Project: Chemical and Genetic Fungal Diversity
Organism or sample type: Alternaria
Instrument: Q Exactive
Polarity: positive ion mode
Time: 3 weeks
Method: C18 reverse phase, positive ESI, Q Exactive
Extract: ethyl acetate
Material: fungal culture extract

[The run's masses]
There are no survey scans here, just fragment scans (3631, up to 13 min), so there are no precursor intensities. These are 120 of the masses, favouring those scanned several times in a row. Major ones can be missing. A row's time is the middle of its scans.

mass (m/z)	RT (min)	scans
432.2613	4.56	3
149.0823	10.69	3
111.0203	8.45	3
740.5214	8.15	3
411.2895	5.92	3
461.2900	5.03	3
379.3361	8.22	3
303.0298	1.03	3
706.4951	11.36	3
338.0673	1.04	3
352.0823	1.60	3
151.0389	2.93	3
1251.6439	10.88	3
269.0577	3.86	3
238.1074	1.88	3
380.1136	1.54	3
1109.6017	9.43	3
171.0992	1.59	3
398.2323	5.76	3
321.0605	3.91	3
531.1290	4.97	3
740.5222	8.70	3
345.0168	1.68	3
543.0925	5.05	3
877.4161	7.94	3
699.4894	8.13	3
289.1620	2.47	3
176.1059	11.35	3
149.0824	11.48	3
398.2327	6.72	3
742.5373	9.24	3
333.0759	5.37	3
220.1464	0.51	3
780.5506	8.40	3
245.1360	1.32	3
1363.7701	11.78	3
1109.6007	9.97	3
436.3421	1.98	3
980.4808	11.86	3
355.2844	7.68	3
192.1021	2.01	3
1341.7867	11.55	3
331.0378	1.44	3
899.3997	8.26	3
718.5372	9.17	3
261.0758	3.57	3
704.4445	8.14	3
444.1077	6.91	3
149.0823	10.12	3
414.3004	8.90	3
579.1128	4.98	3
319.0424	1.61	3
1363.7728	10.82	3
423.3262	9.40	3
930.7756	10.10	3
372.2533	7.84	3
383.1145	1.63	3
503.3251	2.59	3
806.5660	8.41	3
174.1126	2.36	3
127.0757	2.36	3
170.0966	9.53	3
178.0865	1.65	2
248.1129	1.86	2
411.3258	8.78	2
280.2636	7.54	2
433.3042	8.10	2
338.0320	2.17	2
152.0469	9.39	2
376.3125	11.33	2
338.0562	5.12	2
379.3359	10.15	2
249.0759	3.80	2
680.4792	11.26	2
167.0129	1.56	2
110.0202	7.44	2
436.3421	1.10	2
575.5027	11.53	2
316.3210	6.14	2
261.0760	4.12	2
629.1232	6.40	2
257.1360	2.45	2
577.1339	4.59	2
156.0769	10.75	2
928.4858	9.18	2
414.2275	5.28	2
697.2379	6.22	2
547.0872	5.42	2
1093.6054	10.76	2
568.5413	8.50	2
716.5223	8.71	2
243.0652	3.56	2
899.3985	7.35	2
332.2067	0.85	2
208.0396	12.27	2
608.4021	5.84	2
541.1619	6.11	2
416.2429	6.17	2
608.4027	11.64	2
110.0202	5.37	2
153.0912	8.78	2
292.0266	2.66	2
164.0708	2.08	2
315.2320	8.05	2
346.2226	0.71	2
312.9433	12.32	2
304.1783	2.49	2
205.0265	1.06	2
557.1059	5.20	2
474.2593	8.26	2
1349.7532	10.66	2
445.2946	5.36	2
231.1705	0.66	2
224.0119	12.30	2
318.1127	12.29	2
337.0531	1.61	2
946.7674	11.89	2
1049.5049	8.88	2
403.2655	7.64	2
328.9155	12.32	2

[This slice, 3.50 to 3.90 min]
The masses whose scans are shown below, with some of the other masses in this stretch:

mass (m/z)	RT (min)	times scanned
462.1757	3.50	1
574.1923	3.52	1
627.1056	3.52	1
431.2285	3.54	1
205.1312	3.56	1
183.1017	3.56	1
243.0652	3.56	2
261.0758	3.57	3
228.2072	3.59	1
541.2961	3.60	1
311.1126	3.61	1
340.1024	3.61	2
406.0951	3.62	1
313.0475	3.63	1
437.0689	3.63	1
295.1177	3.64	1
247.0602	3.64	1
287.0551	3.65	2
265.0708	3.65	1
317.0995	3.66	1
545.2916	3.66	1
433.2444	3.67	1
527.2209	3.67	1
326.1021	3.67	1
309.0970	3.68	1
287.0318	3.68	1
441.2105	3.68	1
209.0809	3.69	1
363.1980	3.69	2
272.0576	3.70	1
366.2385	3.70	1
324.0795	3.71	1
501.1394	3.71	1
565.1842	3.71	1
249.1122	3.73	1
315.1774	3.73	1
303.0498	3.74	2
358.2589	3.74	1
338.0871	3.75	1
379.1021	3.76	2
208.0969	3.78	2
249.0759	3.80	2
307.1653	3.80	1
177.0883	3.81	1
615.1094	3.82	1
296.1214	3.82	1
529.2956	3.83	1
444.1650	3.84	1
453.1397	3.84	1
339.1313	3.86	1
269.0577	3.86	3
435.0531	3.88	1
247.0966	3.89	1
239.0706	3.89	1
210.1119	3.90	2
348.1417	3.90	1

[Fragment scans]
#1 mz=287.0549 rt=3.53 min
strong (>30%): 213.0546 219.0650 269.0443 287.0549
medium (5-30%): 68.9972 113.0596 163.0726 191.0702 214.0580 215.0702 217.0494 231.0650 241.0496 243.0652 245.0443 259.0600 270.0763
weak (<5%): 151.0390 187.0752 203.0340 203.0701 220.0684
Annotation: Composition C15H11O6+; not identified further. Confidence 1.00.
Assigned peaks:
  68.9972: C3HO2+
  213.0546: C13H9O3+ (loss of C2H2O3)
  215.0702: C13H11O3+ (loss of C2O3)
  217.0494: C12H9O4+ (loss of C3H2O2)
  231.0650: C13H11O4+ (loss of C2O2)
  241.0496: C14H9O4+ (loss of CH2O2)
  243.0652: C14H11O4+ (loss of CO2)
  245.0443: C13H9O5+ (loss of C2H2O)
  259.0600: C14H11O5+ (loss of CO)
  269.0443: C15H9O5+ (loss of H2O)
  287.0549: C15H11O6+ precursor

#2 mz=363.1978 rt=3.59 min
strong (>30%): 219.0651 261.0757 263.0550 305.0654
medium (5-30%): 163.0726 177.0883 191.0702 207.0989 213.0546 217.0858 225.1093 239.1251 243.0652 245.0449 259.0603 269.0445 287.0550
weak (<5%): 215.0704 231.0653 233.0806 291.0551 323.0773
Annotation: Best ion formula, uncertain: C13H27N6O6+. A better scan would help confirm this. Some main peaks are unassigned, so the spectrum may be mixed.

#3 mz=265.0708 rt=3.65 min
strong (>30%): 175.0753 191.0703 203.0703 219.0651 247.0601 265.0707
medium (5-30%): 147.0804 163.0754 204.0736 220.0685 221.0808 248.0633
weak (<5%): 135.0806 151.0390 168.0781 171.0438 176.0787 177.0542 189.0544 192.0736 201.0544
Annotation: Likely formula C13H12O6 ([M+H]+, ion C13H13O6+). Confidence 0.95.
Possible structures for C13H12O6 [M+H]+ (probability):
  COc1cc(O)c2c(c1)C1OC(=O)CC1(C)OC2=O, p=0.14
  not listed, p=0.86
Assigned peaks:
  147.0804: C10H11O+ (loss of C3H2O5)
  163.0754: C10H11O2+ (loss of C3H2O4)
  175.0753: C11H11O2+ (loss of C2H2O4)
  191.0703: C11H11O3+ (loss of C2H2O3)
  203.0703: C12H11O3+ (loss of CH2O3)
  219.0651: C12H11O4+ (loss of CH2O2)
  221.0808: C12H13O4+ (loss of CO2)
  247.0601: C13H11O5+ (loss of H2O)
  265.0707: C13H13O6+ precursor

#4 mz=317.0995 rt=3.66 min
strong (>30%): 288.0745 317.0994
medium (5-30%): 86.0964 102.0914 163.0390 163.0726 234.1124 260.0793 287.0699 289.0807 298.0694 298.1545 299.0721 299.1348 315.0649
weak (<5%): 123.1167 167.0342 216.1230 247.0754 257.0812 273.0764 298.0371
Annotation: Best ion formula, uncertain: C15H18NaO6+. Another ion of the same compound would help confirm this.

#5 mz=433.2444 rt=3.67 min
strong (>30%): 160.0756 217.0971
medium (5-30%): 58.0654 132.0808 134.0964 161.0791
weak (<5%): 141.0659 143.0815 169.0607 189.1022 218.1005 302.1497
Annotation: Best ion formula, uncertain: C22H33N4O5+. Confidence 0.67.
Possible structures for C22H32N4O5 [M+H]+ (probability):
  CC(C)CC1NC(=O)C(C)N(C)C(=O)CNC(=O)C(C(O)c2ccccc2)N(C)C1=O, p=0.22
  not listed, p=0.78
Assigned peaks:
  58.0654: C3H8N+
  132.0808: C9H10N+
  134.0964: C9H12N+
  160.0756: C10H10NO+
  169.0607: C7H9N2O3+
  217.0971: C12H13N2O2+
  302.1497: C16H20N3O3+ (loss of C6H13NO2)

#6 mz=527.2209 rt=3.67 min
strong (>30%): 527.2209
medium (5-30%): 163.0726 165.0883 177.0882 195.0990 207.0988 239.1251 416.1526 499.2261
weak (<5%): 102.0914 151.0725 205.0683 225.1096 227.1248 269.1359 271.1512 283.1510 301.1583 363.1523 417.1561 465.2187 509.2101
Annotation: Mass differences fit H2O to 509.2101, CO to 499.2261. Small ions: 102.0914 C5H12NO+. No formula scored well. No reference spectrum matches.

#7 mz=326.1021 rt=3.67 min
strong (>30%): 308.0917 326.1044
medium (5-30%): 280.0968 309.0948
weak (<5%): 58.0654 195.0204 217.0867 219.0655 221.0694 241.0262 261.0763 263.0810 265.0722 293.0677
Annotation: Likely formula C18H15NO5 ([M+H]+, ion C18H16NO5+). Confidence 0.92.
Assigned peaks:
  280.0968: C17H14NO3+ (loss of CH2O2)
  308.0917: C18H14NO4+ (loss of H2O)
  326.1044: C18H16NO5+ precursor

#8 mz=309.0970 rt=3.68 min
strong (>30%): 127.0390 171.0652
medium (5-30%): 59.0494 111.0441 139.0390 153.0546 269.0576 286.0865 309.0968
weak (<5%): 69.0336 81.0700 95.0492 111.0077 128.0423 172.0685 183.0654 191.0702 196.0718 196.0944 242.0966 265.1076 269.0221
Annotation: Best ion formula, uncertain: C15H17O7+. Confidence 0.87.
Assigned peaks:
  59.0494: C3H7O+
  95.0492: C6H7O+
  111.0077: C5H3O3+ (loss of C10H14O4)
  111.0441: C6H7O2+ (loss of C9H10O5)
  127.0390: C6H7O3+ (loss of C9H10O4)
  139.0390: C7H7O3+ (loss of C8H10O4)
  153.0546: C8H9O3+ (loss of C7H8O4)
  171.0652: C8H11O4+ (loss of C7H6O3)
  309.0968: C15H17O7+ precursor

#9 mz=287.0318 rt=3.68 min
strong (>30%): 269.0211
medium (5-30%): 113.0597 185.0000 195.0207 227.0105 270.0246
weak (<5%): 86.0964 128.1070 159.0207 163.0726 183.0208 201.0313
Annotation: Likely formula C13H12O5 ([M+K]+, ion C13H12KO5+). Another ion of the same compound would help confirm this. Confidence 0.80.
Assigned peaks:
  113.0597: C6H9O2+ (loss of C7H3KO3)
  185.0000: C9H6KO2+ (loss of C4H6O3)
  195.0207: C11H8KO+ (loss of C2H4O4)
  201.0313: C10H10KO2+ (loss of C3H2O3)
  227.0105: C11H8KO3+ (loss of C2H4O2)
  269.0211: C13H10KO4+ (loss of H2O)

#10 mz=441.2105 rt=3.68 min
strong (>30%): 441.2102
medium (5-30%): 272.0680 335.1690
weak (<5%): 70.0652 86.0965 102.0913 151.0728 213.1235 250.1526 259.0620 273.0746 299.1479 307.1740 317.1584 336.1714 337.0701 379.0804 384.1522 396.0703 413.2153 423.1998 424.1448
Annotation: Likely formula C21H30N4O5 ([M+Na]+, ion C21H30N4NaO5+). Confidence 0.77.
Assigned peaks:
  70.0652: C4H8N+
  86.0965: C5H12N+
  102.0913: C5H12NO+
  151.0728: C7H12NaO2+
  213.1235: C10H17N2O3+
  250.1526: C11H21N3NaO2+ (loss of C10H9NO3)
  272.0680: C15H12O5+•
  273.0746: C13H11N3O4+•
  299.1479: C14H20N4NaO2+ (loss of C7H10O3)
  307.1740: C13H24N4NaO3+ (loss of C8H6O2)
  317.1584: C14H22N4NaO3+ (loss of C7H8O2)
  335.1690: C14H24N4NaO4+ (loss of C7H6O)
  384.1522: C18H23N3NaO5+ (loss of C3H7N)
  413.2153: C20H30N4NaO4+ (loss of CO)
  423.1998: C21H28N4NaO4+ (loss of H2O)
  441.2102: C21H30N4NaO5+ precursor

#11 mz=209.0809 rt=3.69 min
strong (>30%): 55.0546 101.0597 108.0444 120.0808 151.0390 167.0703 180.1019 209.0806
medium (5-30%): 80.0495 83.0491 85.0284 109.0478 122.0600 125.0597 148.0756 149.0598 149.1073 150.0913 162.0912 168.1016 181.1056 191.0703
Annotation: Mass differences fit H2O to 191.0703, C2H2O to 167.0703, C2H4O2 to 149.0598. Small ions: 125.0597 C7H9O2+, 101.0597 C5H9O2+, 85.0284 C4H5O2+, 83.0491 C5H7O+, 80.0495 C5H6N+, 55.0546 C4H7+. No formula scored well. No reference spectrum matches.

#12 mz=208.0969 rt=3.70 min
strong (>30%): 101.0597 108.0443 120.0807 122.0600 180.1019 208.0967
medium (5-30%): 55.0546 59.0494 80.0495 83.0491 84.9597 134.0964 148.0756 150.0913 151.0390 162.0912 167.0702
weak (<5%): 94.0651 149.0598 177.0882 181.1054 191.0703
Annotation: Composition C11H14NO3+; not identified further. Confidence 0.99.
Possible structures (probability):
  5-[2-formyl-5-(hydroxymethyl)pyrrol-1-yl]pentanoic acid, O=Cc1ccc(CO)n1CCCCC(=O)O as [M+H-H2O]+ (in silico), p=0.06
  CC(C)C1C(=O)OCc2ccc(C=O)n21 as [M+H]+, p=0.06
  CC(CC(=O)O)Cn1c(C=O)ccc1CO as [M+H-H2O]+ (in silico), p=0.03
  not listed, p=0.85
Assigned peaks:
  55.0546: C4H7+ (loss of C7H7NO3)
  59.0494: C3H7O+ (loss of C8H7NO2)
  80.0495: C5H6N+ (loss of C6H8O3)
  83.0491: C5H7O+ (loss of C6H7NO2)
  94.0651: C6H8N+ (loss of C5H6O3)
  101.0597: C5H9O2+ (loss of C6H5NO)
  108.0443: C6H6NO+ (loss of C5H8O2)
  120.0807: C8H10N+ (loss of C3H4O3)
  122.0600: C7H8NO+ (loss of C4H6O2)
  134.0964: C9H12N+ (loss of C2H2O3)
  148.0756: C9H10NO+ (loss of C2H4O2)
  149.0598: C9H9O2+ (loss of C2H5NO)
  150.0913: C9H12NO+ (loss of C2H2O2)
  151.0390: C8H7O3+ (loss of C3H7N)
  162.0912: C10H12NO+ (loss of CH2O2)
  167.0702: C9H11O3+ (loss of C2H3N)
  180.1019: C10H14NO2+ (loss of CO)
  208.0967: C11H14NO3+ precursor

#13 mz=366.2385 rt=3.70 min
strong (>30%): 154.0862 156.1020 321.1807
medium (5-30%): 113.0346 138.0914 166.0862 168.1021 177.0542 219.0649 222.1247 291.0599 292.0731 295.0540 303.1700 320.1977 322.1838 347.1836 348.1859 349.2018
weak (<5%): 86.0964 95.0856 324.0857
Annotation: Mass differences fit C2H7N to 321.1807. Small ions: 168.1021 C9H14NO2+, 156.1020 C8H14NO2+, 154.0862 C8H12NO2+, 138.0914 C8H12NO+, 113.0346 C4H5N2O2+. Candidate ion formulas, none certain: C19H32N3O4+ 0.47. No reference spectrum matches.

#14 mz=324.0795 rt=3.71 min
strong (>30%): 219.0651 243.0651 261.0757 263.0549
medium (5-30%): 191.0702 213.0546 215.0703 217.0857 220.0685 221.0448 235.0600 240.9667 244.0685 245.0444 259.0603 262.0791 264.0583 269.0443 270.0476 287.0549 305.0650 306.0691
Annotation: Probably not a sample metabolite as such: calcium adduct ion, CaC10H22NO6S+. Confidence 0.68.

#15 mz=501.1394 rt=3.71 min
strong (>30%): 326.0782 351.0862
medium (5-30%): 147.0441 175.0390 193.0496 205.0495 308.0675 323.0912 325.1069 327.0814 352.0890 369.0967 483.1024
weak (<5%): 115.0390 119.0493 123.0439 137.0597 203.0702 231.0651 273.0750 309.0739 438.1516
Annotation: Likely formula C25H24O11 ([M+H]+, ion C25H25O11+). Confidence 0.75.
Assigned peaks:
  147.0441: C9H7O2+
  175.0390: C10H7O3+
  193.0496: C10H9O4+
  205.0495: C11H9O4+
  323.0912: C19H15O5+ (loss of C6H10O6)
  325.1069: C19H17O5+ (loss of C6H8O6)
  326.0782: C18H14O6+•
  351.0862: C20H15O6+ (loss of C5H10O5)
  369.0967: C20H17O7+ (loss of C5H8O4)

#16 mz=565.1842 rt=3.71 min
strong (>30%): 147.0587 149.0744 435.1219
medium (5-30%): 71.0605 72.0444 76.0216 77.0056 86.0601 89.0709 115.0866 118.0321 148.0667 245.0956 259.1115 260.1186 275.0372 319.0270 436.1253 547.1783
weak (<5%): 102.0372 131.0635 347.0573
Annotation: Small ions: 115.0866 C5H11N2O+, 89.0709 C3H9N2O+, 86.0601 C4H8NO+, 72.0444 C3H6NO+, 71.0605 C3H7N2+. No formula scored well. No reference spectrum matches.

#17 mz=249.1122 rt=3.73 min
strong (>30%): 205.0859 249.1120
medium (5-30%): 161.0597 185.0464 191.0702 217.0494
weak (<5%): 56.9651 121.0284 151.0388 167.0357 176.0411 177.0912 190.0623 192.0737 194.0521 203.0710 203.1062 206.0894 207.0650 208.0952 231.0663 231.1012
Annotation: Likely formula C14H16O4 ([M+H]+, ion C14H17O4+). Confidence 0.94.
Assigned peaks:
  121.0284: C7H5O2+ (loss of C7H12O2)
  161.0597: C10H9O2+ (loss of C4H8O2)
  191.0702: C11H11O3+ (loss of C3H6O)
  205.0859: C12H13O3+ (loss of C2H4O)
  207.0650: C11H11O4+ (loss of C3H6)
  231.1012: C14H15O3+ (loss of H2O)
  249.1120: C14H17O4+ precursor

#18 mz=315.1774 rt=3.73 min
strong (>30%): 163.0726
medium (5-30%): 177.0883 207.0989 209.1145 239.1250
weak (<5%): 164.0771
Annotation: Composition C12H23N6O4+; not identified further. Another ion of the same compound would help confirm this. Confidence 0.96.
Assigned peaks:
  163.0726: C6H7N6+
  209.1145: C8H13N6O+ (loss of C4H10O3)
  239.1250: C9H15N6O2+ (loss of C3H8O2)

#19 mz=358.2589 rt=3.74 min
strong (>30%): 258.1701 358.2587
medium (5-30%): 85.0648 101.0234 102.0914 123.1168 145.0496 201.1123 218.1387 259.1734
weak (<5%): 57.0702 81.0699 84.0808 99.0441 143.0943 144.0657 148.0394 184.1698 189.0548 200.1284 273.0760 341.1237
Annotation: Likely formula C19H35NO5 ([M+H]+, ion C19H36NO5+). Confidence 0.98.
Possible structures for C19H35NO5 [M+H]+ (probability):
  CCCCOC(=O)CCC(=O)OCCN1C(C)(C)CC(O)CC1(C)C (in silico), p=0.20
  CC(C)COC(=O)CCC(=O)OCCN1C(C)(C)CC(O)CC1(C)C (in silico), p=0.03
  not listed, p=0.77
Assigned peaks:
  84.0808: C5H10N+
  85.0648: C5H9O+
  101.0234: C4H5O3+
  102.0914: C5H12NO+
  123.1168: C9H15+
  145.0496: C6H9O4+
  184.1698: C11H22NO+ (loss of C8H14O4)
  201.1123: C10H17O4+ (loss of C9H19NO)
  218.1387: C10H20NO4+ (loss of C9H16O)
  258.1701: C13H24NO4+ (loss of C6H12O)
  358.2587: C19H36NO5+ precursor

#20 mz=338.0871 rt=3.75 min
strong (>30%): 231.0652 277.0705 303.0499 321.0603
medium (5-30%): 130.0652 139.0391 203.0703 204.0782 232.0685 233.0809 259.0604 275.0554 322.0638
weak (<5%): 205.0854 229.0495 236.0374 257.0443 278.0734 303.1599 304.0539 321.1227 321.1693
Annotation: [M+NH4]+ of C15H12O8; a weak lead is alternarian acid, COc1cc(O)c(C(=O)O)c(-c2c(C)cc(C(=O)O)oc2=O)c1 or something close to it. Confidence 0.51.
Possible structures for C15H12O8 [M+NH4]+ (probability):
  alternarian acid, COc1cc(O)c(C(=O)O)c(-c2c(C)cc(C(=O)O)oc2=O)c1, p=0.15
  COc1cc(O)cc(-c2c(C)cc(C(=O)O)oc2=O)c1C(=O)O, p=0.07
  Alternatain B, COc1cc(O)c(C(=O)O)c(-c2cc(=O)oc(C(=O)O)c2C)c1, p=0.04
  COc1cc(O)c(C(=O)O)c(-c2c(C)cc(=O)oc2C(=O)O)c1, p=0.04
  not listed, p=0.70
Assigned peaks:
  139.0391: C7H7O3+ (loss of C8H9NO5)
  203.0703: C12H11O3+ (loss of C3H5NO5)
  205.0854: C12H13O3+ (loss of C3H3NO5)
  229.0495: C13H9O4+ (loss of C2H7NO4)
  231.0652: C13H11O4+ (loss of C2H5NO4)
  233.0809: C13H13O4+ (loss of C2H3NO4)
  257.0443: C14H9O5+
  259.0604: C14H11O5+ (loss of CH5NO3)
  275.0554: C14H11O6+ (loss of CH5NO2)
  277.0705: C14H13O6+ (loss of CH3NO2)
  303.0499: C15H11O7+ (loss of H2O + NH3)
  321.0603: C15H13O8+ (loss of NH3)

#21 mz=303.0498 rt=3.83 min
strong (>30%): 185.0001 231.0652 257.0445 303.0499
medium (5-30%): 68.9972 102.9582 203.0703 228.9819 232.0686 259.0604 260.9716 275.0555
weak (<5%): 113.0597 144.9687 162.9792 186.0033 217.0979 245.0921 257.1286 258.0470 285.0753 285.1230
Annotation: Appears at about the same time as scan 20, and together they fit one molecule, C15H12O8, as [M+NH4]+ there and [M+H-H2O]+ here. So this ion is probably C15H11O7+.
Assigned peaks:
  68.9972: C3HO2+
  203.0703: C12H11O3+ (loss of C3O4)
  231.0652: C13H11O4+ (loss of C2O3)
  257.0445: C14H9O5+ (loss of CH2O2)
  259.0604: C14H11O5+ (loss of CO2)
  275.0555: C14H11O6+ (loss of CO)
  303.0499: C15H11O7+ precursor

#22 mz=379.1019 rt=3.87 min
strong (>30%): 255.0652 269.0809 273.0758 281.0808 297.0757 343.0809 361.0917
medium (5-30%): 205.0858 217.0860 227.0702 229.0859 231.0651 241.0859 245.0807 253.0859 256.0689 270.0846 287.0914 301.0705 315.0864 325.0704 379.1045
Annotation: Likely formula C18H18O9 ([M+H]+, ion C18H19O9+). Confidence 0.98.
Possible structures for C18H18O9 [M+H]+ (probability):
  Alternatain C, COc1cc(O)c2c(c1)C1=CC3OC(O)(C(=O)O)CC3(O)CC1(C)OC2=O, p=0.38
  not listed, p=0.62
Assigned peaks:
  205.0858: C12H13O3+ (loss of C6H6O6)
  217.0860: C13H13O3+ (loss of C5H6O6)
  227.0702: C14H11O3+ (loss of C4H8O6)
  229.0859: C14H13O3+ (loss of C4H6O6)
  231.0651: C13H11O4+ (loss of C5H8O5)
  241.0859: C15H13O3+ (loss of C3H6O6)
  245.0807: C14H13O4+ (loss of C4H6O5)
  253.0859: C16H13O3+ (loss of C2H6O6)
  255.0652: C15H11O4+ (loss of C3H8O5)
  269.0809: C16H13O4+ (loss of C2H6O5)
  273.0758: C15H13O5+ (loss of C3H6O4)
  281.0808: C17H13O4+
  287.0914: C16H15O5+ (loss of C2H4O4)
  297.0757: C17H13O5+
  301.0705: C16H13O6+ (loss of C2H6O3)
  315.0864: C17H15O6+ (loss of CH2O2 + H2O)
  325.0704: C18H13O6+ (loss of 3 H2O)
  343.0809: C18H15O7+ (loss of 2 H2O)
  361.0917: C18H17O8+ (loss of H2O)
  379.1045: C18H19O9+ precursor

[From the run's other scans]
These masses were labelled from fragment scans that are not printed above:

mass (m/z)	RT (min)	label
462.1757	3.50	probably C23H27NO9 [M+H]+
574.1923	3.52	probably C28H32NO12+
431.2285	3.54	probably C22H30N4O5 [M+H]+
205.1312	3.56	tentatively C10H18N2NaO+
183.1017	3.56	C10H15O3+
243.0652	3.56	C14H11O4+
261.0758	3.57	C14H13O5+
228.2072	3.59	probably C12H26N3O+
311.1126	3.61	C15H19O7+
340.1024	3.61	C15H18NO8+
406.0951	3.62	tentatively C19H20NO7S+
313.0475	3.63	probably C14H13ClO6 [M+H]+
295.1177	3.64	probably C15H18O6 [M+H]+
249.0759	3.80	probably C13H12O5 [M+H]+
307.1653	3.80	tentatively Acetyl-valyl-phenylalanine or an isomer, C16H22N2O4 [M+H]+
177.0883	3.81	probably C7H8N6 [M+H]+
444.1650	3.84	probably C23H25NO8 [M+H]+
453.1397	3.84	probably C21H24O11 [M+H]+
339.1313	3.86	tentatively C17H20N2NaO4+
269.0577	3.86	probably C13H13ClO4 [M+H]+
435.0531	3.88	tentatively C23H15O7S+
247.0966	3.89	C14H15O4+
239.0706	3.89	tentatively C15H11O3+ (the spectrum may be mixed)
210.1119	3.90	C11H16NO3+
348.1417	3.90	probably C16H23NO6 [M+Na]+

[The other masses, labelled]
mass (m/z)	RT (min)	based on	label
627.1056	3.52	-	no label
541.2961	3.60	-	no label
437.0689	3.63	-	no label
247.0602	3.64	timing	probably [M+H-H2O]+ of the molecule that gives 265.0708 (C13H12O6)
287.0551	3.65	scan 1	C15H11O6+
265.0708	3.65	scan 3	probably C13H12O6 [M+H]+
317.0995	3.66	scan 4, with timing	probably [M+Na]+ of the molecule that gives 295.1177 (C15H18O6)
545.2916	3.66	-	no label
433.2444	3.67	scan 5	tentatively C22H33N4O5+
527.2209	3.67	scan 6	no label
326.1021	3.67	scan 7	probably C18H15NO5 [M+H]+
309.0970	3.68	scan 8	tentatively C15H17O7+
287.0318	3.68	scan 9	probably C13H12O5 [M+K]+
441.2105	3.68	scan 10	probably C21H30N4O5 [M+Na]+
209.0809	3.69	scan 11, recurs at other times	no label (perhaps background, or a peak's tail)
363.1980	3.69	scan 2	tentatively C13H27N6O6+ (the spectrum may be mixed)
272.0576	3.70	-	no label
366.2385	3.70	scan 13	no label
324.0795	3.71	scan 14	probably a calcium adduct ion
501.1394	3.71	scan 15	probably C25H24O11 [M+H]+
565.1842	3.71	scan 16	no label
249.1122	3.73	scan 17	probably C14H16O4 [M+H]+
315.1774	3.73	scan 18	probably C12H23N6O4+
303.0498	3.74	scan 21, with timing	probably [M+H-H2O]+ of the molecule that gives 338.0871 (tentatively alternarian acid or an isomer)
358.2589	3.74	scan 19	probably C19H35NO5 [M+H]+
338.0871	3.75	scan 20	tentatively alternarian acid or an isomer, C15H12O8 [M+NH4]+
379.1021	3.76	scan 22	probably C18H18O9 [M+H]+
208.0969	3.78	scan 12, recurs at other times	C11H14NO3+ (perhaps background, or a peak's tail)
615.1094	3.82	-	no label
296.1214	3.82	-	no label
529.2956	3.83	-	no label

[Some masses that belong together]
- At 3.64 min, 2 masses probably come from one molecule, C15H18O6: 295.1177 [M+H]+ and 317.0995 [M+Na]+.
- At 3.65 min, 2 masses probably come from one molecule, C13H12O6: 265.0708 [M+H]+ and 247.0602 [M+H-H2O]+.
- At 3.75 min, 2 masses probably come from one molecule, tentatively alternarian acid or an isomer (C15H12O8): 338.0871 [M+NH4]+ and 303.0498 [M+H-H2O]+.